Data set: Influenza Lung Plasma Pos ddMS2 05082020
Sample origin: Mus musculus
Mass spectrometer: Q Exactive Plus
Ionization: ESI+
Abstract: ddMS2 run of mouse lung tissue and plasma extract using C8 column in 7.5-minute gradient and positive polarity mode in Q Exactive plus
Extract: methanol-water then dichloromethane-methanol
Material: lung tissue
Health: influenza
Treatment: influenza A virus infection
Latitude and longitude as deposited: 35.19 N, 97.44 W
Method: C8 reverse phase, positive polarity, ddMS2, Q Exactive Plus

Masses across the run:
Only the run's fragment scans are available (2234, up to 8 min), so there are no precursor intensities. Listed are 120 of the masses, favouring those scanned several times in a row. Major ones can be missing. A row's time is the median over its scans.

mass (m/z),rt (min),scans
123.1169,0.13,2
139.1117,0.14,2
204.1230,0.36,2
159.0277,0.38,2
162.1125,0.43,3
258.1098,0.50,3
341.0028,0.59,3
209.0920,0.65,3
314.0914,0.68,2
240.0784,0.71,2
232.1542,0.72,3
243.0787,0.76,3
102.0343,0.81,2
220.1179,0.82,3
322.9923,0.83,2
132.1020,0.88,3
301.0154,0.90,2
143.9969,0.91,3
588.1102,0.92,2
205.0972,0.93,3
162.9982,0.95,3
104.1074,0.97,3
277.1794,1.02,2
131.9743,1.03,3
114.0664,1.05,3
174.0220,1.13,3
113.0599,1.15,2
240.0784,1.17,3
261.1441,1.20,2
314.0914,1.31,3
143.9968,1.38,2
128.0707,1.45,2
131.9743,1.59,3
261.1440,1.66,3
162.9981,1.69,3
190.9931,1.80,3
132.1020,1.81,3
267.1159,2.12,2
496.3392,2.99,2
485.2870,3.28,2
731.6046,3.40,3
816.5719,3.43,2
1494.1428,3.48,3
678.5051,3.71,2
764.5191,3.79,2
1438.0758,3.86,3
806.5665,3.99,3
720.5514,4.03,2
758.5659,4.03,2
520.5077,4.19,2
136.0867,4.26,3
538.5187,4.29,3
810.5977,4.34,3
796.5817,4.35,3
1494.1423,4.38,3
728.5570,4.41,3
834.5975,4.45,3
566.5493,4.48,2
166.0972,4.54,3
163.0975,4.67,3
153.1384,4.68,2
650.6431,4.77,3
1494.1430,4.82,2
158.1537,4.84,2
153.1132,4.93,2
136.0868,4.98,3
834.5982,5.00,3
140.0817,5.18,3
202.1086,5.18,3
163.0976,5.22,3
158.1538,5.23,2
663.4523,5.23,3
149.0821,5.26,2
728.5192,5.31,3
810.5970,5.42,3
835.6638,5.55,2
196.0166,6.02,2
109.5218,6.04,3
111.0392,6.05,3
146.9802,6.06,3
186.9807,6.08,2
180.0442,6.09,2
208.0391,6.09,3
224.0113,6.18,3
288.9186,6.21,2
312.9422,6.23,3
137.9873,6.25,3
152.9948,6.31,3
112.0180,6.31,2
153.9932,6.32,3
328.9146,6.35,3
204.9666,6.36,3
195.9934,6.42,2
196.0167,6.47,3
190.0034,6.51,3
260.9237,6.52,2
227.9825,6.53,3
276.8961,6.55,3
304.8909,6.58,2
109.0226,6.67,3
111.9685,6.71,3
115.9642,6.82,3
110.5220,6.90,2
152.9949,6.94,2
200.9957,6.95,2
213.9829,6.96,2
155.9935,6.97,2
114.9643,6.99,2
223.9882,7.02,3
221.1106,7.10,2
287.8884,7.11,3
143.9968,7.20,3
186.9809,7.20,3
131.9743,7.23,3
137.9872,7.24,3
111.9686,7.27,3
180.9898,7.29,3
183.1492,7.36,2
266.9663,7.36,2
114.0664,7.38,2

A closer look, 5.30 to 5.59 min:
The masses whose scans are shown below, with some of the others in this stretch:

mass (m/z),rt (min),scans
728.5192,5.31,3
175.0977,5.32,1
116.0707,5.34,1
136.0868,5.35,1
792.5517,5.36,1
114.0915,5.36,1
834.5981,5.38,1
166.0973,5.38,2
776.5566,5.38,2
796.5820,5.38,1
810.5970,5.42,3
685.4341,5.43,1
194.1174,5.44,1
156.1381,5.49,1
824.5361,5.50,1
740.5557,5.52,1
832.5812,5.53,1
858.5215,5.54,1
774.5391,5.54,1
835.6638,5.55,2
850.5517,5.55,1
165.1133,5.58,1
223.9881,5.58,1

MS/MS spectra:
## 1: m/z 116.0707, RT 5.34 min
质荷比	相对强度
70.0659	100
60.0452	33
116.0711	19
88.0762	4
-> Likely Proline, O=C(O)C1CCCN1 (C5H9NO2, [M+H]+). Class: Carboxylic acids and derivatives.
Annotated peaks:
  116.0711 = precursor
  88.0762 = C4H10NO+ (CO lost)
  70.0659 = C4H8N+ pyrrolinium (proline/pyrrolidine immonium)
  60.0452 = C2H6NO+ (C3H4O lost)
Possible structures for C5H9NO2 [M+H]+ (probability):
  0.85 Proline, O=C(O)C1CCCN1
  0.15 other

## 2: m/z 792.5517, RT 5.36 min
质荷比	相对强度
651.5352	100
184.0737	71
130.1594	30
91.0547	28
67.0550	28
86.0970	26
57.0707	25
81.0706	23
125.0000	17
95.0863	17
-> Best ion formula, uncertain: C45H79NO8P+. Class: Glycerophospholipids.
Annotated peaks:
  184.0737 = C5H15NO4P+
  130.1594 = C8H20N+
  125.0000 = C2H6O4P+
  95.0863 = C7H11+
  91.0547 = C7H7+
  86.0970 = C5H12N+
  81.0706 = C6H9+
  67.0550 = C5H7+
  57.0707 = C4H9+

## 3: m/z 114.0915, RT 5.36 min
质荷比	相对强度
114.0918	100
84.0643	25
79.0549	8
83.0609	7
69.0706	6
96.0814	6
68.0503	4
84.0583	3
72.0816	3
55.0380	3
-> The ion is C6H12NO+.
Annotated peaks:
  114.0918 = precursor
  96.0814 = C6H10N+ (H2O lost)
  79.0549 = C6H7+ (H2O + NH3 lost)
  72.0816 = C4H10N+ (C2H2O lost)
  69.0706 = C5H9+ (CH3NO lost)
  68.0503 = C4H6N+ (C2H6O lost)

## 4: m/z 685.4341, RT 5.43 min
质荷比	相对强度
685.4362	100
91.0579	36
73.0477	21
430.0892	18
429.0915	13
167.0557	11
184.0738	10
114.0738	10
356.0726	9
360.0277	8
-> The ion is C42H63NaO4P+. This ion alone may not settle the call.

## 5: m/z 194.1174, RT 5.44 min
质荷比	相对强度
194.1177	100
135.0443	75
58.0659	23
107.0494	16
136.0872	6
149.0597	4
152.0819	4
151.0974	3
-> C11H16NO2+; most likely C11H16NO2 as [M]+. No structure assigned.
Annotated peaks:
  194.1177 = precursor
  149.0597 = C9H9O2+ (C2H7N lost)
  135.0443 = C8H7O2+ (C3H9N lost)
  107.0494 = C7H7O+ (C4H9NO lost)
  58.0659 = C3H8N+
Possible structures for C11H16NO2 [M]+ (probability):
  0.57 (4-carboxyphenyl)methyl-trimethylazanium, C[N+](C)(C)Cc1ccc(C(=O)O)cc1
  0.06 (3-carboxyphenyl)methyl-trimethylazanium, C[N+](C)(C)Cc1cccc(C(=O)O)c1
  0.37 other

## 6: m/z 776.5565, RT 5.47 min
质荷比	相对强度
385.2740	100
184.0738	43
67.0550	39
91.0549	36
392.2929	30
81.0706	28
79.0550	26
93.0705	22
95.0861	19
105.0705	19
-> Best ion formula, uncertain: C45H79NO7P+. Class: Glycerophospholipids.
Annotated peaks:
  392.2929 = C20H43NO4P+
  184.0738 = C5H15NO4P+
  105.0705 = C8H9+
  95.0861 = C7H11+
  93.0705 = C7H9+
  91.0549 = C7H7+
  81.0706 = C6H9+
  79.0550 = C6H7+
  67.0550 = C5H7+

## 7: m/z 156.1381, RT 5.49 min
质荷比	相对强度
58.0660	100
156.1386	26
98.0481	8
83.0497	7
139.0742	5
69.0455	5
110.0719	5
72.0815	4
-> Likely Triacetonamine, CC1(C)CC(=O)CC(C)(C)N1 (C9H17NO, [M+H]+). Class: Piperidines.
Annotated peaks:
  156.1386 = precursor
  83.0497 = C5H7O+ (C4H11N lost)
  72.0815 = C4H10N+ (C5H8O lost)
  58.0660 = C3H8N+ (C6H10O lost)
Possible structures for C9H17NO [M+H]+ (probability):
  0.86 Triacetonamine, CC1(C)CC(=O)CC(C)(C)N1
  0.14 other

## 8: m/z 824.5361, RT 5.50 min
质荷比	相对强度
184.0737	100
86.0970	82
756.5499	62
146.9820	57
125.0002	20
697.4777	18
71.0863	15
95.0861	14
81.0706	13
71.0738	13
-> By mass alone: 95.0861 C7H11+, 86.0970 C5H12N+, 81.0706 C6H9+, 71.0863 C5H11+.

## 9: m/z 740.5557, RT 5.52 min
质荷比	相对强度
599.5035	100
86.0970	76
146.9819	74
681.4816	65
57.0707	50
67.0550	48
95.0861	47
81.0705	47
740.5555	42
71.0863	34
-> C40H80NNaO7P+; most likely C40H80NO7P as [M+Na]+. No structure assigned. Class: Glycerophospholipids.
Annotated peaks:
  740.5555 = precursor
  146.9819 = C2H5NaO4P+
  95.0861 = C7H11+
  86.0970 = C5H12N+
  81.0705 = C6H9+
  71.0863 = C5H11+
  67.0550 = C5H7+
  57.0707 = C4H9+

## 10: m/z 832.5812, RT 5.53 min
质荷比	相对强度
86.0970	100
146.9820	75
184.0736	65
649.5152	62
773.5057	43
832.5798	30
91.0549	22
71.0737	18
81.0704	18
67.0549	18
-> Best ion formula, uncertain: C46H84NNaO8P+. Class: Glycerophospholipids.
Annotated peaks:
  832.5798 = precursor
  146.9820 = C2H5NaO4P+
  91.0549 = C7H7+
  86.0970 = C5H12N+
  81.0704 = C6H9+
  67.0549 = C5H7+

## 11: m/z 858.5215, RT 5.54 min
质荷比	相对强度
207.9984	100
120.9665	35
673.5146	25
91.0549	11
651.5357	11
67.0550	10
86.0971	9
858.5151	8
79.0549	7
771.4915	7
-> A weak lead: PS 40:6, C46H78NO10P, [M+Na]+. This ion alone may not settle the call.
Annotated peaks:
  207.9984 = C3H8NNaO6P+
  91.0549 = C7H7+
  86.0971 = C5H12N+
  79.0549 = C6H7+
  67.0550 = C5H7+

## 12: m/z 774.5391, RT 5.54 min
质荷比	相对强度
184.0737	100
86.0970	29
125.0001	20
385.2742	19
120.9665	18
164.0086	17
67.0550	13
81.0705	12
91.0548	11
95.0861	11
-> C45H77NO7P+; most likely C45H76NO7P as [M+H]+. No structure assigned. Class: Glycerophospholipids. This scan alone may not settle the call.
Annotated peaks:
  184.0737 = C5H15NO4P+
  125.0001 = C2H6O4P+
  95.0861 = C7H11+
  91.0548 = C7H7+
  86.0970 = C5H12N+
  81.0705 = C6H9+
  67.0550 = C5H7+

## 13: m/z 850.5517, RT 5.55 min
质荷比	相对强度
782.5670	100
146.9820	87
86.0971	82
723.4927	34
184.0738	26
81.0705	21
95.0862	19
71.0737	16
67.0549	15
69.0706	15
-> By mass alone: 95.0862 C7H11+, 86.0971 C5H12N+, 81.0705 C6H9+, 69.0706 C5H9+, 67.0549 C5H7+.

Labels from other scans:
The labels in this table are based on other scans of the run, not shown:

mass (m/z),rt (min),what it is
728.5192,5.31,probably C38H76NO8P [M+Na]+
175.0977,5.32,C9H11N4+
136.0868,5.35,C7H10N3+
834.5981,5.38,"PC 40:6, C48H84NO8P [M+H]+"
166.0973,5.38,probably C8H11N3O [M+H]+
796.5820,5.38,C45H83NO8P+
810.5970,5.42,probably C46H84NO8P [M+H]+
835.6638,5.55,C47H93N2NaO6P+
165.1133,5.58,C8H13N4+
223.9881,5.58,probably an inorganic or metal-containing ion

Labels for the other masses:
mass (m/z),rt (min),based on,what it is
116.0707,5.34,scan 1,"likely Proline, C5H9NO2 [M+H]+"
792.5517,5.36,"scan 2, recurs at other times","tentatively C45H79NO8P+ (perhaps background, or a peak's tail)"
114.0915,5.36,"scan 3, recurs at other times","C6H12NO+ (perhaps background, or a peak's tail)"
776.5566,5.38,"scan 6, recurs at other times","tentatively C45H79NO7P+ (perhaps background, or a peak's tail)"
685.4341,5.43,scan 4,probably C42H63NaO4P+
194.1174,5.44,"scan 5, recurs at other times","probably C11H16NO2 [M]+ (perhaps background, or a peak's tail)"
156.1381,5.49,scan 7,"likely Triacetonamine, C9H17NO [M+H]+, usually a lab contaminant"
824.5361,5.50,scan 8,no label
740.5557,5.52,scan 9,probably C40H80NO7P [M+Na]+
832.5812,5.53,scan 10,tentatively C46H84NNaO8P+
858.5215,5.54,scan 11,"tentatively PS 40:6, C46H78NO10P [M+Na]+"
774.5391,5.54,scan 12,probably C45H76NO7P [M+H]+
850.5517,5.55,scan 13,no label